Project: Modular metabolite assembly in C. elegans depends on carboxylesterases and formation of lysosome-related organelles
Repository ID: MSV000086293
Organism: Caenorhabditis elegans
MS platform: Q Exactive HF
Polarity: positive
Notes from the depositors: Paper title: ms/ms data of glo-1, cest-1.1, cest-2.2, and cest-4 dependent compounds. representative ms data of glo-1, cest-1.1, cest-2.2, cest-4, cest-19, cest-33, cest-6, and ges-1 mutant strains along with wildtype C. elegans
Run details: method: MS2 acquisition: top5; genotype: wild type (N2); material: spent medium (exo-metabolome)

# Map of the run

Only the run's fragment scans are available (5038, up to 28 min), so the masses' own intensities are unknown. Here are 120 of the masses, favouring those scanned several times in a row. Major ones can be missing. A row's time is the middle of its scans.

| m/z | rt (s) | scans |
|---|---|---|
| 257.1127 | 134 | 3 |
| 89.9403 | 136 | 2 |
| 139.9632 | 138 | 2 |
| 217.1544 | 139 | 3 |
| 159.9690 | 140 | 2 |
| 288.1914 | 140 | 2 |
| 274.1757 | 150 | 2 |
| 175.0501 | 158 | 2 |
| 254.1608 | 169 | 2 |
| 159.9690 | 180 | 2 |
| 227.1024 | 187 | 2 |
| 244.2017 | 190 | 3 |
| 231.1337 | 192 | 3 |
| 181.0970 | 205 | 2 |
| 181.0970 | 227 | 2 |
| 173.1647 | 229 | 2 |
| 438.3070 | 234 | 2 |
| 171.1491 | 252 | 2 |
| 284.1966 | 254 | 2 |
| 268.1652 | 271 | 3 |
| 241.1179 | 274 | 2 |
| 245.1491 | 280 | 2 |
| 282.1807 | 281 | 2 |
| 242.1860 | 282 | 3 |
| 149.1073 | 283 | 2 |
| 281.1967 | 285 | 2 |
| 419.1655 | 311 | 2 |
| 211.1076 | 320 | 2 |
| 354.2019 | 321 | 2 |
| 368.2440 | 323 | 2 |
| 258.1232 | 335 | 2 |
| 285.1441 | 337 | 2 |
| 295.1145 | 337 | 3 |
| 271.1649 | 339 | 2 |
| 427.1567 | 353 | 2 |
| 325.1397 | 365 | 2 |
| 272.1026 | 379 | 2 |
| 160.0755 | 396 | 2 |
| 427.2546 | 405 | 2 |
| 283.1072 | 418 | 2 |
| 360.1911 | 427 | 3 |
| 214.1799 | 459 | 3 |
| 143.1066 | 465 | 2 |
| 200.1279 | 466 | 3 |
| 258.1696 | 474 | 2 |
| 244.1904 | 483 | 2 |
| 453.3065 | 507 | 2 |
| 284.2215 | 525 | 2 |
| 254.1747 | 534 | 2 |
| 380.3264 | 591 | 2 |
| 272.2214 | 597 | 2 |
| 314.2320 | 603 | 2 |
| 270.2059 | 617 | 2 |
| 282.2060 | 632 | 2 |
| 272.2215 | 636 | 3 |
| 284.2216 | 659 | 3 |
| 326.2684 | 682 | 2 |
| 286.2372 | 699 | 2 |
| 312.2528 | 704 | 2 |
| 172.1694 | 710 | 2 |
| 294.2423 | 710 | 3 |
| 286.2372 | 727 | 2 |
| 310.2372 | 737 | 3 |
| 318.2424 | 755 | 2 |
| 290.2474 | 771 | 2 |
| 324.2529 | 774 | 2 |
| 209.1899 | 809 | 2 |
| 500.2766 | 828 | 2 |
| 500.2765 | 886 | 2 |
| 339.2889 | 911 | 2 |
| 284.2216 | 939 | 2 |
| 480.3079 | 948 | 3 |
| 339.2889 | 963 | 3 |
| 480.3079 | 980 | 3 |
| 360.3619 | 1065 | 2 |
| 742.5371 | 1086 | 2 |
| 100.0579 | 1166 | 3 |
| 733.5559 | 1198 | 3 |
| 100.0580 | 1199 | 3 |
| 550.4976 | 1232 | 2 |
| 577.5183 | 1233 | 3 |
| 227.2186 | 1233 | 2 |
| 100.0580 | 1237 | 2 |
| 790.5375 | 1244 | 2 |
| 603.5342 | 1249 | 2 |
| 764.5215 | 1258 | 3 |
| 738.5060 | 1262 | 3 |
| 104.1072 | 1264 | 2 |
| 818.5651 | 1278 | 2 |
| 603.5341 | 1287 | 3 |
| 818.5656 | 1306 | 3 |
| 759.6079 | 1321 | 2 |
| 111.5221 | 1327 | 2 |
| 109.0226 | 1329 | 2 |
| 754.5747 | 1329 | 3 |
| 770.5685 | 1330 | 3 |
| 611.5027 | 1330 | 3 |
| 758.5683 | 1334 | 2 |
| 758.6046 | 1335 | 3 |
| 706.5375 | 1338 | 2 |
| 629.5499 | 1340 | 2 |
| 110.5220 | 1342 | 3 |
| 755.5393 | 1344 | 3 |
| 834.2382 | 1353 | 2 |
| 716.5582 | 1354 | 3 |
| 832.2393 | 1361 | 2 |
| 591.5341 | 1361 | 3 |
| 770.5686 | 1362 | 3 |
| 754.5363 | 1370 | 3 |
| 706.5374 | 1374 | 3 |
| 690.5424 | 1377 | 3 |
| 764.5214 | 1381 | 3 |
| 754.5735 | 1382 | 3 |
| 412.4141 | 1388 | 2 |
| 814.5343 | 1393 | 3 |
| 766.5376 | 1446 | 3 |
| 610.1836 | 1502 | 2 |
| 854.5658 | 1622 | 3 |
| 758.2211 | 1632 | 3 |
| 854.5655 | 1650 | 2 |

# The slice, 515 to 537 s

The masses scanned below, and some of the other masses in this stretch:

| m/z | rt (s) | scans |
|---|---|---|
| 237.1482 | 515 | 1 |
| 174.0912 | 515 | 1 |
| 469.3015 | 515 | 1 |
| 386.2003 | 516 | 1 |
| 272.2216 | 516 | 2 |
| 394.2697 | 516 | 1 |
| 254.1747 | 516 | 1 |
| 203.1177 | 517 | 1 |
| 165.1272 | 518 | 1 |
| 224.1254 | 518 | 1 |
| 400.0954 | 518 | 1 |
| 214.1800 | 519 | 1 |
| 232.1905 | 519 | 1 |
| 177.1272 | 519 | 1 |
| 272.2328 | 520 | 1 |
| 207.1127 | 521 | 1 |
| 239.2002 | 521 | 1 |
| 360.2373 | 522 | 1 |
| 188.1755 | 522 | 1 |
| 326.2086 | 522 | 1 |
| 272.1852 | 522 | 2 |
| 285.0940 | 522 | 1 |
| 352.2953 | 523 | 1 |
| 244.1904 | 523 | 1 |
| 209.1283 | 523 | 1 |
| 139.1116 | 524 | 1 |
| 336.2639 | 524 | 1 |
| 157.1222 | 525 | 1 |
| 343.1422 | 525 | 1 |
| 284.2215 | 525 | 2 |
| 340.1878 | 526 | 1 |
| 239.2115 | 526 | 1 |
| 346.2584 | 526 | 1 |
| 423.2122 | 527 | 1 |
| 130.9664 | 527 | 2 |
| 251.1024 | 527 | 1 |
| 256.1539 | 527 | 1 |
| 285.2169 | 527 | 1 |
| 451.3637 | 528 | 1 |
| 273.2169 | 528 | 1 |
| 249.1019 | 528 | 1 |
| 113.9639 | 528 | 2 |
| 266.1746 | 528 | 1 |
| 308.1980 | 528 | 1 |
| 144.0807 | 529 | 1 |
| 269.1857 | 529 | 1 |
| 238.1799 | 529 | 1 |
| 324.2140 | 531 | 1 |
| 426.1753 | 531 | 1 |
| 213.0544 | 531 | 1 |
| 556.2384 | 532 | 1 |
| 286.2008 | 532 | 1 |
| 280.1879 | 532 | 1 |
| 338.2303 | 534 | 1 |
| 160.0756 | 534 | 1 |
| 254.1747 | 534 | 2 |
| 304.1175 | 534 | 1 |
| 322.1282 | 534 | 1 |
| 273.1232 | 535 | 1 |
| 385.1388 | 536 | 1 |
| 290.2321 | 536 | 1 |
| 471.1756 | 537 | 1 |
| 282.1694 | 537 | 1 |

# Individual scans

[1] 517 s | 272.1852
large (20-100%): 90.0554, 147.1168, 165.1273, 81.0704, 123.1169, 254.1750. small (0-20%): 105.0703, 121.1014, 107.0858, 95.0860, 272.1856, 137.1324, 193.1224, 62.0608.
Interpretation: Likely formula C14H25NO4 ([M+H]+, ion C14H26NO4+).
Peaks:
m/z 62.0608 C2H8NO+
m/z 81.0704 C6H9+ loss of C8H17NO4
m/z 90.0554 C3H8NO2+ loss of C11H18O2
m/z 95.0860 C7H11+ loss of C7H15NO4
m/z 105.0703 C8H9+
m/z 107.0858 C8H11+ loss of C6H15NO4
m/z 121.1014 C9H13+ loss of C5H13NO4
m/z 123.1169 C9H15+ loss of C5H11NO4
m/z 137.1324 C10H17+ loss of C4H9NO4
m/z 147.1168 C11H15+
m/z 165.1273 C11H17O+ loss of C3H9NO3
m/z 193.1224 C12H17O2+
m/z 254.1750 C14H24NO3+ loss of H2O
m/z 272.1856 C14H26NO4+ precursor

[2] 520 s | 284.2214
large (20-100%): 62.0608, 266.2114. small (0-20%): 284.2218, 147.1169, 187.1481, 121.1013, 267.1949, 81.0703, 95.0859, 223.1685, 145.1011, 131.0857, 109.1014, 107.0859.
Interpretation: Likely formula C16H29NO3 ([M+H]+, ion C16H30NO3+).
Peaks:
m/z 62.0608 C2H8NO+
m/z 81.0703 C6H9+
m/z 95.0859 C7H11+ loss of C9H19NO3
m/z 121.1013 C9H13+ loss of C7H17NO3
m/z 145.1011 C11H13+
m/z 147.1169 C11H15+
m/z 187.1481 C14H19+
m/z 266.2114 C16H28NO2+ loss of H2O
m/z 284.2218 C16H30NO3+ precursor

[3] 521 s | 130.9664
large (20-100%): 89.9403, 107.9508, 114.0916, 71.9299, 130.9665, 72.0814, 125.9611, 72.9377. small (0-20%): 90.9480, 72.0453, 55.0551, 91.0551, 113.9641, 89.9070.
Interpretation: Likely inorganic or metal-containing ion.

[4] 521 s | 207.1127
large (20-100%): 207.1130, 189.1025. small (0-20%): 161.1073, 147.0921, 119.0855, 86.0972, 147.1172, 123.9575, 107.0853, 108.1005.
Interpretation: [M+H]+ of C11H14N2O2, probably 3-(5,6,7,8-tetrahydro-1,8-naphthyridin-2-yl)propanoic acid, O=C(O)CCc1ccc2c(n1)NCCC2. Class: Pyridines and derivatives.
Candidates for C11H14N2O2 [M+H]+, with the chance of each:
3-(5,6,7,8-tetrahydro-1,8-naphthyridin-2-yl)propanoic acid, O=C(O)CCc1ccc2c(n1)NCCC2 0.72
not listed 0.28
Peaks:
m/z 86.0972 C5H12N+ loss of C6H3NO2
m/z 107.0853 C8H11+ loss of C3H4N2O2
m/z 119.0855 C9H11+ loss of C2H4N2O2
m/z 147.0921 C9H11N2+ loss of C2H4O2
m/z 161.1073 C10H13N2+ loss of CH2O2
m/z 189.1025 C11H13N2O+ loss of H2O
m/z 207.1130 C11H15N2O2+ precursor

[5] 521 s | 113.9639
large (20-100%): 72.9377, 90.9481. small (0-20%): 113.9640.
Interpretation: Likely iron adduct ion: FeC2H4NO+.

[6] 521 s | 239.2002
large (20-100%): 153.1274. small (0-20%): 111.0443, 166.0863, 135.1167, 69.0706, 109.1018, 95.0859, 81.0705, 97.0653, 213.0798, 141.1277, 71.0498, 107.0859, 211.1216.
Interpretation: The ion is C15H27O2+.
Peaks:
m/z 69.0706 C5H9+ loss of C10H18O2
m/z 71.0498 C4H7O+ loss of C11H20O
m/z 81.0705 C6H9+ loss of C9H18O2
m/z 95.0859 C7H11+ loss of C8H16O2
m/z 97.0653 C6H9O+ loss of C9H18O
m/z 107.0859 C8H11+ loss of C7H16O2
m/z 109.1018 C8H13+ loss of C7H14O2
m/z 111.0443 C6H7O2+ loss of C9H20
m/z 135.1167 C10H15+ loss of C5H12O2
m/z 141.1277 C9H17O+ loss of C6H10O
m/z 153.1274 C10H17O+ loss of C5H10O

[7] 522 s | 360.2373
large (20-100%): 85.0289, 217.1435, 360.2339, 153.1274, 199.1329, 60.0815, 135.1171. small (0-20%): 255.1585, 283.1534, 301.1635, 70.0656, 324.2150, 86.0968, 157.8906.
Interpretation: Level 3: CAR 11:1;O2 | C18H33NO6 | [M+H]+.
Peaks:
m/z 60.0815 C3H10N+
m/z 70.0656 C4H8N+
m/z 85.0289 C4H5O2+
m/z 86.0968 C5H12N+
m/z 135.1171 C10H15+
m/z 153.1274 C10H17O+
m/z 199.1329 C11H19O3+ loss of C7H15NO3
m/z 217.1435 C11H21O4+ loss of C7H13NO2

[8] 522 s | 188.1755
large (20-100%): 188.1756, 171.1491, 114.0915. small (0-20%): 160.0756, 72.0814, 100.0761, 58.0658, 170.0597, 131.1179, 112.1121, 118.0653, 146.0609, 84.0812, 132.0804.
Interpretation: N8-Acetylspermidine, CC(=O)NCCCCNCCCN; C9H21N3O, [M+H]+. No standard was run. Class: Carboximidic acids and derivatives.
Candidates for C9H21N3O [M+H]+, with the chance of each:
N8-Acetylspermidine, CC(=O)NCCCCNCCCN 0.93
not listed 0.07
Peaks:
m/z 58.0658 C3H8N+ loss of C6H14N2O
m/z 72.0814 C4H10N+ loss of C5H12N2O
m/z 84.0812 C5H10N+ loss of C4H12N2O
m/z 100.0761 C5H10NO+ loss of C4H12N2
m/z 112.1121 C7H14N+ loss of C2H8N2O
m/z 114.0915 C6H12NO+ loss of C3H10N2
m/z 131.1179 C6H15N2O+ loss of C3H7N
m/z 171.1491 C9H19N2O+ loss of NH3
m/z 188.1756 C9H22N3O+ precursor

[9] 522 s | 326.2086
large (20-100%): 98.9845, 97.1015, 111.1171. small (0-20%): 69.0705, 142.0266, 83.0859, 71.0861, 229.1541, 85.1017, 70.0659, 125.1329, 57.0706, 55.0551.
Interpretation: Ion formula probably C14H33NO5P+.
Peaks:
m/z 57.0706 C4H9+
m/z 69.0705 C5H9+
m/z 70.0659 C4H8N+
m/z 71.0861 C5H11+
m/z 83.0859 C6H11+
m/z 85.1017 C6H13+
m/z 97.1015 C7H13+
m/z 98.9845 H4O4P+
m/z 111.1171 C8H15+
m/z 125.1329 C9H17+
m/z 142.0266 C2H9NO4P+ loss of C12H24O

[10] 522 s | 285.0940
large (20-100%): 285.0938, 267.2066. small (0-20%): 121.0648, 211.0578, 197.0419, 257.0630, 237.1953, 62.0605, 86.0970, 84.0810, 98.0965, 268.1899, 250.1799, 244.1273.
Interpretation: Neutral losses: C2H4 to 257.0630. By mass alone: 121.0648 C8H9O+, 98.0965 C6H12N+, 84.0810 C5H10N+, 62.0605 C2H8NO+.

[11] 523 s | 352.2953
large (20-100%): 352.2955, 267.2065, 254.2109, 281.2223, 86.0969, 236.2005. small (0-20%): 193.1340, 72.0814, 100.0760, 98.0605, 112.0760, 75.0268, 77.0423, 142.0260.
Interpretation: Ion formula probably C20H38N3O2+.

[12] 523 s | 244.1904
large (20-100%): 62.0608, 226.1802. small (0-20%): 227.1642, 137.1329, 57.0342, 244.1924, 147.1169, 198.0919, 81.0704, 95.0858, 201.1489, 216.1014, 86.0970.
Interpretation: Likely formula C13H25NO3 ([M+H]+, ion C13H26NO3+).
Candidates for C13H25NO3 [M+H]+, with the chance of each:
CC(=O)CCCCCCCCC(=O)NCCO (in silico) 0.13
not listed 0.87
Peaks:
m/z 57.0342 C3H5O+ loss of C10H21NO2
m/z 62.0608 C2H8NO+ loss of C11H18O2
m/z 81.0704 C6H9+ loss of C7H17NO3
m/z 95.0858 C7H11+ loss of C6H15NO3
m/z 137.1329 C10H17+ loss of C3H9NO3
m/z 147.1169 C11H15+
m/z 226.1802 C13H24NO2+ loss of H2O
m/z 227.1642 C13H23O3+ loss of NH3
m/z 244.1924 C13H26NO3+ precursor

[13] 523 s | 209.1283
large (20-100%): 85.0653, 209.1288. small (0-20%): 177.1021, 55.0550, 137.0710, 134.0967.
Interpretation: The ion is C11H17N2O2+.
Peaks:
m/z 55.0550 C4H7+ loss of C7H10N2O2
m/z 85.0653 C5H9O+ loss of C6H8N2O
m/z 137.0710 C7H9N2O+ loss of C4H8O
m/z 177.1021 C10H13N2O+ loss of CH4O
m/z 209.1288 C11H17N2O2+ precursor

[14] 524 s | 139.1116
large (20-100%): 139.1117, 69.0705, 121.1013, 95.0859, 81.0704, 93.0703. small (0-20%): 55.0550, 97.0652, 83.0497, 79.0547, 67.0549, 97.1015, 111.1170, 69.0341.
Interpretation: The ion is C9H15O+.
Peaks:
m/z 55.0550 C4H7+ loss of C5H8O
m/z 67.0549 C5H7+ loss of C4H8O
m/z 69.0341 C4H5O+ loss of C5H10
m/z 69.0705 C5H9+ loss of C4H6O
m/z 79.0547 C6H7+ loss of C3H8O
m/z 81.0704 C6H9+ loss of C3H6O
m/z 83.0497 C5H7O+ loss of C4H8
m/z 93.0703 C7H9+ loss of C2H6O
m/z 95.0859 C7H11+ loss of C2H4O
m/z 97.0652 C6H9O+ loss of C3H6
m/z 97.1015 C7H13+ loss of C2H2O
m/z 111.1170 C8H15+ loss of CO
m/z 121.1013 C9H13+ loss of H2O
m/z 139.1117 C9H15O+ precursor

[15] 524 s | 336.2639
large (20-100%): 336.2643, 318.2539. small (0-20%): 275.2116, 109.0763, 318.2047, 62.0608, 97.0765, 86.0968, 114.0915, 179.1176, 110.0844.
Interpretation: The ion is C19H34N3O2+.
Peaks:
m/z 62.0608 C2H8NO+
m/z 86.0968 C5H12N+
m/z 97.0765 C5H9N2+
m/z 109.0763 C6H9N2+
m/z 275.2116 C17H27N2O+ loss of C2H7NO
m/z 318.2539 C19H32N3O+ loss of H2O
m/z 336.2643 C19H34N3O2+ precursor

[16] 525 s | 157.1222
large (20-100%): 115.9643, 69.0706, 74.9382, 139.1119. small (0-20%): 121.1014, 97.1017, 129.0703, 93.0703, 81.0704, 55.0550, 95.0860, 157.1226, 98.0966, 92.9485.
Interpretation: The ion is C9H17O2+.

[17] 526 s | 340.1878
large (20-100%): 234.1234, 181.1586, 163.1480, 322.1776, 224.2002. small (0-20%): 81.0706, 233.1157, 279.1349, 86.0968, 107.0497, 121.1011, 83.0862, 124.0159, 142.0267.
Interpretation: Neutral losses: H2O to 322.1776. By mass alone: 121.1011 C9H13+, 107.0497 C7H7O+, 86.0968 C5H12N+, 83.0862 C6H11+, 81.0706 C6H9+.

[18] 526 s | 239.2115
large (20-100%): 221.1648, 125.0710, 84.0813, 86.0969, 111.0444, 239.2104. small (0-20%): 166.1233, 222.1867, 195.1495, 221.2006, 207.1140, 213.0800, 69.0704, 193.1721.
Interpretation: Ion formula probably C14H27N2O+.
Peaks:
m/z 69.0704 C5H9+ loss of C9H18N2O
m/z 84.0813 C5H10N+ loss of C9H17NO
m/z 86.0969 C5H12N+ loss of C9H15NO
m/z 125.0710 C6H9N2O+ loss of C8H18
m/z 166.1233 C10H16NO+ loss of C4H11N
m/z 195.1495 C11H19N2O+ loss of C3H8
m/z 222.1867 C14H24NO+ loss of NH3
m/z 239.2104 C14H27N2O+ precursor

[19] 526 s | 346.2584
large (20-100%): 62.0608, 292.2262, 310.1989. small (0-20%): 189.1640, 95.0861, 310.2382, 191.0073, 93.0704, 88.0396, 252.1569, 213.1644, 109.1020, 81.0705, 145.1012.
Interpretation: Likely formula C18H35NO5 ([M+H]+, ion C18H36NO5+).
Peaks:
m/z 62.0608 C2H8NO+
m/z 81.0705 C6H9+
m/z 88.0396 C3H6NO2+
m/z 93.0704 C7H9+
m/z 95.0861 C7H11+
m/z 109.1020 C8H13+
m/z 145.1012 C11H13+
m/z 189.1640 C14H21+
m/z 213.1644 C16H21+
m/z 310.2382 C18H32NO3+ loss of 2 H2O

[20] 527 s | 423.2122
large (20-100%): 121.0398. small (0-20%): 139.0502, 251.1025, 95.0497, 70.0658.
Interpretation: Formula candidates: C21H31N2O7+ 0.56. Under C21H31N2O7+: fragment formulas: 251.1025 C12H15N2O4+, 139.0502 C6H7N2O2+, 121.0398 C6H5N2O+, 95.0497 C6H7O+.

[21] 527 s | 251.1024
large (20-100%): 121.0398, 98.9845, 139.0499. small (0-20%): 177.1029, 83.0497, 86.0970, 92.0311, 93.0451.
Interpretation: Likely formula C12H14N2O4 ([M+H]+, ion C12H15N2O4+).
Peaks:
m/z 83.0497 C5H7O+ loss of C7H8N2O3
m/z 121.0398 C6H5N2O+ loss of C6H10O3
m/z 139.0499 C6H7N2O2+ loss of C6H8O2
m/z 177.1029 C10H13N2O+ loss of C2H2O3

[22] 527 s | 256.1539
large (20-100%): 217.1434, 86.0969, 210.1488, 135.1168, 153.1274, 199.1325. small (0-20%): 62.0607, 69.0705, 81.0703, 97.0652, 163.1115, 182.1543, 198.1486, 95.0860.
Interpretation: Ion formula probably C13H22NO4+.
Peaks:
m/z 62.0607 C2H8NO+ loss of C11H14O3
m/z 69.0705 C5H9+ loss of C8H13NO4
m/z 81.0703 C6H9+ loss of C7H13NO4
m/z 86.0969 C5H12N+ loss of C8H10O4
m/z 95.0860 C7H11+ loss of C6H11NO4
m/z 97.0652 C6H9O+ loss of C7H13NO3
m/z 135.1168 C10H15+ loss of C3H7NO4
m/z 153.1274 C10H17O+ loss of C3H5NO3
m/z 163.1115 C11H15O+ loss of C2H7NO3
m/z 182.1543 C11H20NO+ loss of C2H2O3
m/z 198.1486 C11H20NO2+ loss of C2H2O2
m/z 199.1325 C11H19O3+ loss of C2H3NO
m/z 210.1488 C12H20NO2+ loss of CH2O2
m/z 217.1434 C11H21O4+ loss of C2HN

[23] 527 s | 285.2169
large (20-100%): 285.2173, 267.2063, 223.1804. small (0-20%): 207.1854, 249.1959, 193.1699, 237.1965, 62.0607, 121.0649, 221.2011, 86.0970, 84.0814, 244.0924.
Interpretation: The ion is C15H29N2O3+.
Peaks:
m/z 62.0607 C2H8NO+
m/z 84.0814 C5H10N+
m/z 86.0970 C5H12N+ loss of C10H17NO3
m/z 121.0649 C8H9O+
m/z 193.1699 C12H21N2+ loss of C3H8O3
m/z 207.1854 C13H23N2+ loss of C2H6O3
m/z 221.2011 C14H25N2+ loss of CH2O2 + H2O
m/z 223.1804 C13H23N2O+ loss of C2H6O2
m/z 237.1965 C14H25N2O+ loss of CH4O2
m/z 249.1959 C15H25N2O+ loss of 2 H2O
m/z 285.2173 C15H29N2O3+ precursor

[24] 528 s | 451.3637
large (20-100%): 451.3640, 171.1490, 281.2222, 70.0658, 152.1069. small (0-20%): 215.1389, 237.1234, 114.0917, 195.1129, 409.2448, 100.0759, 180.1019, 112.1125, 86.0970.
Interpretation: By mass alone: 152.1069 C9H14NO+, 114.0917 C6H12NO+, 112.1125 C7H14N+, 100.0759 C5H10NO+, 86.0970 C5H12N+, 70.0658 C4H8N+. Commonly read as 70.0658 (proline immonium), though other structures fit.

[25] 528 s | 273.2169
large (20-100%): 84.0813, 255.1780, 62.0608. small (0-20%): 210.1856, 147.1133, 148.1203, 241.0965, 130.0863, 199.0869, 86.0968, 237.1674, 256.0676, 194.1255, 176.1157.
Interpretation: Likely Lys-C8:0, CCCCCCCC(=O)NC(CCCCN)C(=O)O or a close isomer (C14H28N2O3, [M+H]+).
Candidates for C14H28N2O3 [M+H]+, with the chance of each:
Lys-C8:0, CCCCCCCC(=O)NC(CCCCN)C(=O)O 0.16
N(6)-(Octanoyl)lysine, CCCCCCCC(=O)NCCCCC(N)C(=O)O 0.08
CC(C)CCCCC(=O)NC(CCCCN)C(=O)O (in silico) 0.04
not listed 0.72
Peaks:
m/z 62.0608 C2H8NO+
m/z 84.0813 C5H10N+ loss of C9H19NO3
m/z 86.0968 C5H12N+ loss of C9H17NO3
m/z 130.0863 C6H12NO2+ loss of C8H17NO
m/z 147.1133 C6H15N2O2+ loss of C8H14O
m/z 210.1856 C13H24NO+ loss of CH5NO2

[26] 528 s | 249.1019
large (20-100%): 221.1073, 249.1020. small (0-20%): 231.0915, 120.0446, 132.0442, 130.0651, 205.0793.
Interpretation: C16H13N2O+ fits the precursor's mass; [M+H]+ of C16H12N2O. Structure not assigned.
Peaks:
m/z 120.0446 C7H6NO+ loss of C9H7N
m/z 130.0651 C9H8N+ loss of C7H5NO
m/z 132.0442 C8H6NO+ loss of C8H7N
m/z 221.1073 C15H13N2+ loss of CO
m/z 231.0915 C16H11N2+ loss of H2O
m/z 249.1020 C16H13N2O+ precursor

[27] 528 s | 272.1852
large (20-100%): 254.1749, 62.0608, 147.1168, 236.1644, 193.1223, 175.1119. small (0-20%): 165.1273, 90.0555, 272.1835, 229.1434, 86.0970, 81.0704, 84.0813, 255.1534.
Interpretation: Likely formula C14H25NO4 ([M+H]+, ion C14H26NO4+).
Peaks:
m/z 62.0608 C2H8NO+
m/z 81.0704 C6H9+ loss of C8H17NO4
m/z 84.0813 C5H10N+ loss of C9H16O4
m/z 86.0970 C5H12N+ loss of C9H14O4
m/z 90.0555 C3H8NO2+ loss of C11H18O2
m/z 147.1168 C11H15+
m/z 165.1273 C11H17O+ loss of C3H9NO3
m/z 175.1119 C12H15O+
m/z 193.1223 C12H17O2+
m/z 229.1434 C12H21O4+ loss of C2H5N
m/z 236.1644 C14H22NO2+ loss of 2 H2O
m/z 254.1749 C14H24NO3+ loss of H2O
m/z 272.1835 C14H26NO4+ precursor

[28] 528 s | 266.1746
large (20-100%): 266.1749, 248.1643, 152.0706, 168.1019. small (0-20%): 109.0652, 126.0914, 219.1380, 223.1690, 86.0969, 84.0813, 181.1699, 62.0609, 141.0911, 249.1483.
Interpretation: Likely formula C15H23NO3 ([M+H]+, ion C15H24NO3+).
Peaks:
m/z 62.0609 C2H8NO+
m/z 84.0813 C5H10N+ loss of C10H14O3
m/z 86.0969 C5H12N+ loss of C10H12O3
m/z 109.0652 C7H9O+ loss of C8H15NO2
m/z 126.0914 C7H12NO+ loss of C8H12O2
m/z 141.0911 C8H13O2+ loss of C7H11NO
m/z 152.0706 C8H10NO2+ loss of C7H14O
m/z 168.1019 C9H14NO2+ loss of C6H10O
m/z 219.1380 C14H19O2+ loss of CH5NO
m/z 223.1690 C14H23O2+ loss of HNCO
m/z 248.1643 C15H22NO2+ loss of H2O
m/z 249.1483 C15H21O3+ loss of NH3
m/z 266.1749 C15H24NO3+ precursor

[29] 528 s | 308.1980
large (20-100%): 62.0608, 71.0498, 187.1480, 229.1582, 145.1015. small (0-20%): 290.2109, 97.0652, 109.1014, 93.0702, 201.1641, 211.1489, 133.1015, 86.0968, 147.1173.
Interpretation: By mass alone: 147.1173 C11H15+, 145.1015 C11H13+, 133.1015 C10H13+, 109.1014 C8H13+, 97.0652 C6H9O+, 93.0702 C7H9+, 86.0968 C5H12N+, 71.0498 C4H7O+.

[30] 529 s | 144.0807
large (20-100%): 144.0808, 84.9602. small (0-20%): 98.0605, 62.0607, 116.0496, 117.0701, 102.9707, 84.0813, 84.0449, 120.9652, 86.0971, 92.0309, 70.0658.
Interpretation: Ion formula probably C10H10N+.

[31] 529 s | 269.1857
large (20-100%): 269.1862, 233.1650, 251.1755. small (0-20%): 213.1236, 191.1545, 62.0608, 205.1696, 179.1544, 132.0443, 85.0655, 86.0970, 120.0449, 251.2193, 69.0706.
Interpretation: Likely formula C14H24N2O3 ([M+H]+, ion C14H25N2O3+).
Peaks:
m/z 62.0608 C2H8NO+
m/z 69.0706 C5H9+
m/z 85.0655 C5H9O+ loss of C9H16N2O2
m/z 86.0970 C5H12N+ loss of C9H13NO3
m/z 120.0449 C7H6NO+
m/z 132.0443 C8H6NO+
m/z 179.1544 C11H19N2+ loss of C3H6O3
m/z 191.1545 C12H19N2+ loss of C2H6O3
m/z 205.1696 C13H21N2+ loss of CH2O2 + H2O
m/z 213.1236 C10H17N2O3+ loss of C4H8
m/z 233.1650 C14H21N2O+ loss of 2 H2O
m/z 251.1755 C14H23N2O2+ loss of H2O
m/z 269.1862 C14H25N2O3+ precursor

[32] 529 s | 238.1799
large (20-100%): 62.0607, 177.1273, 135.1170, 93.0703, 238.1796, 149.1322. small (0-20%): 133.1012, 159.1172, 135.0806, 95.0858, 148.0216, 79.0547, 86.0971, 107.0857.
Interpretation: Lipid: NAE 12:3 (C14H23NO2, [M+H]+).
Peaks:
m/z 62.0607 C2H8NO+ loss of C12H16O
m/z 79.0547 C6H7+ loss of C8H17NO2
m/z 93.0703 C7H9+ loss of C7H15NO2
m/z 95.0858 C7H11+ loss of C7H13NO2
m/z 107.0857 C8H11+ loss of C6H13NO2
m/z 133.1012 C10H13+ loss of C4H11NO2
m/z 135.0806 C9H11O+ loss of C5H13NO
m/z 135.1170 C10H15+ loss of C4H9NO2
m/z 149.1322 C11H17+ loss of C3H7NO2
m/z 159.1172 C12H15+
m/z 177.1273 C12H17O+ loss of C2H7NO
m/z 238.1796 C14H24NO2+ precursor

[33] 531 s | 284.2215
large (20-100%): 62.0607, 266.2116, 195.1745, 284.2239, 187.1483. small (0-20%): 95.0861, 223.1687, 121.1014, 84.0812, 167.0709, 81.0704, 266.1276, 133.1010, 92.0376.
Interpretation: Likely formula C16H29NO3 ([M+H]+, ion C16H30NO3+).
Peaks:
m/z 62.0607 C2H8NO+
m/z 81.0704 C6H9+
m/z 84.0812 C5H10N+
m/z 95.0861 C7H11+ loss of C9H19NO3
m/z 121.1014 C9H13+ loss of C7H17NO3
m/z 133.1010 C10H13+
m/z 187.1483 C14H19+
m/z 195.1745 C13H23O+ loss of C3H7NO2
m/z 266.2116 C16H28NO2+ loss of H2O
m/z 284.2239 C16H30NO3+ precursor

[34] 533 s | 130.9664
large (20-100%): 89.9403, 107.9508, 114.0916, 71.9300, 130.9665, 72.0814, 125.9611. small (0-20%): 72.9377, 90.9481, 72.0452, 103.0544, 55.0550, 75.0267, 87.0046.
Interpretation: Likely inorganic or metal-containing ion.

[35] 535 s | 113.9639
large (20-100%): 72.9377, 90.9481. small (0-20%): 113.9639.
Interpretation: Likely iron adduct ion: FeC2H4NO+.

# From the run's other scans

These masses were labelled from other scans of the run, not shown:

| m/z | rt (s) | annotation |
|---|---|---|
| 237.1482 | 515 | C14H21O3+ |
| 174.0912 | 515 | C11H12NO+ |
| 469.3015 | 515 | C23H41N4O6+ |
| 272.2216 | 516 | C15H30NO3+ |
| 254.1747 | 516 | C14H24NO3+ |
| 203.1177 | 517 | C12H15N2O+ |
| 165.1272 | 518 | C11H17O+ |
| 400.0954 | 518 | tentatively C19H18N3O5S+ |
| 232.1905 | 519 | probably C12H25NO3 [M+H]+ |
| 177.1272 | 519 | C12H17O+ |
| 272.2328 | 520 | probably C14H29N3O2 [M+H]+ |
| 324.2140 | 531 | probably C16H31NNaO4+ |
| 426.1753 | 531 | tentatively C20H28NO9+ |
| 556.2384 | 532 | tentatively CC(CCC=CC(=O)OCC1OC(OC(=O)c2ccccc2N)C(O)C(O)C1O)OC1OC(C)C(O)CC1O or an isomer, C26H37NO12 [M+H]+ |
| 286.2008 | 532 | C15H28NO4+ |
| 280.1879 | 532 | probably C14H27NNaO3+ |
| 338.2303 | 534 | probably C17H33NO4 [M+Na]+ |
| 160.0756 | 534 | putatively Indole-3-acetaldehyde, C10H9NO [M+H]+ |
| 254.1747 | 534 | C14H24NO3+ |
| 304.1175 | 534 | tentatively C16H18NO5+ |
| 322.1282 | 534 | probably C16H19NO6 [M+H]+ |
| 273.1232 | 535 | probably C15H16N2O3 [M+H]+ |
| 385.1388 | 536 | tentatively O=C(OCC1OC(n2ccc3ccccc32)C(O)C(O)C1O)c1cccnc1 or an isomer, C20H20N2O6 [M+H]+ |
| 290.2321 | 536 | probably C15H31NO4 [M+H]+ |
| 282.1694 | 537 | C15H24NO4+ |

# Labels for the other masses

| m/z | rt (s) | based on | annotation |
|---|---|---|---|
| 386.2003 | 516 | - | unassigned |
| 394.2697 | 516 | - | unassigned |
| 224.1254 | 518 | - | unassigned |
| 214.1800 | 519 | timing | probably [M+H-H2O]+ of the molecule that gives 232.1905 (C12H25NO3) |
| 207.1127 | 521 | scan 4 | likely 3-(5,6,7,8-tetrahydro-1,8-naphthyridin-2-yl)propanoic acid, C11H14N2O2 [M+H]+ |
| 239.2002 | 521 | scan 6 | C15H27O2+ |
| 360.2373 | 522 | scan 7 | CAR 11:1;O2, C18H33NO6 [M+H]+ |
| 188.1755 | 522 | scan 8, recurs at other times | N8-Acetylspermidine, C9H21N3O [M+H]+ (perhaps background, or a peak's tail) |
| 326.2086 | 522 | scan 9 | tentatively C14H33NO5P+ |
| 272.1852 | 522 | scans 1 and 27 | probably C14H25NO4 [M+H]+ |
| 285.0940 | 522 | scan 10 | unassigned |
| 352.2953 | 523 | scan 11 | tentatively C20H38N3O2+ |
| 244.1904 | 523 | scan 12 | probably C13H25NO3 [M+H]+ |
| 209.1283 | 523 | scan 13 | C11H17N2O2+ |
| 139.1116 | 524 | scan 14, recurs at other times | C9H15O+ (perhaps background, or a peak's tail) |
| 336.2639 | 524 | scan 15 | C19H34N3O2+ |
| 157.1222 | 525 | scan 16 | probably C9H17O2+ |
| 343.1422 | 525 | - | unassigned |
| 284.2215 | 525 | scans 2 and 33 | probably C16H29NO3 [M+H]+ |
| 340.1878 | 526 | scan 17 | unassigned |
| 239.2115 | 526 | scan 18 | tentatively C14H27N2O+ |
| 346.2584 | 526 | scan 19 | probably C18H35NO5 [M+H]+ |
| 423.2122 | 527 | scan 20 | unassigned |
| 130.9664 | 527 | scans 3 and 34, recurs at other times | probably an inorganic or metal-containing ion (perhaps background, or a peak's tail) |
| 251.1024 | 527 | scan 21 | probably C12H14N2O4 [M+H]+ |
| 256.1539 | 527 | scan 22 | tentatively C13H22NO4+ |
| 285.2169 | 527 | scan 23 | C15H29N2O3+ |
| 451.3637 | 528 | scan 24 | unassigned |
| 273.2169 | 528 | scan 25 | likely Lys-C8:0 or an isomer, C14H28N2O3 [M+H]+ |
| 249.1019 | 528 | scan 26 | probably C16H12N2O [M+H]+ |
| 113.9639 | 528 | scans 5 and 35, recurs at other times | probably an iron adduct ion (perhaps background, or a peak's tail) |
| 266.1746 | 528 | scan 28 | probably C15H23NO3 [M+H]+ |
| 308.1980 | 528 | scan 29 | unassigned |
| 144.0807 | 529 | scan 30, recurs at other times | tentatively C10H10N+ (perhaps background, or a peak's tail) |
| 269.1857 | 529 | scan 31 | probably C14H24N2O3 [M+H]+ |
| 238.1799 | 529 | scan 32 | NAE 12:3, C14H23NO2 [M+H]+ |
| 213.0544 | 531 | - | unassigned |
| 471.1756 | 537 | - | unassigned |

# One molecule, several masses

- At 519 s, 2 masses probably come from one molecule, C12H25NO3: 232.1905 [M+H]+ and 214.1800 [M+H-H2O]+.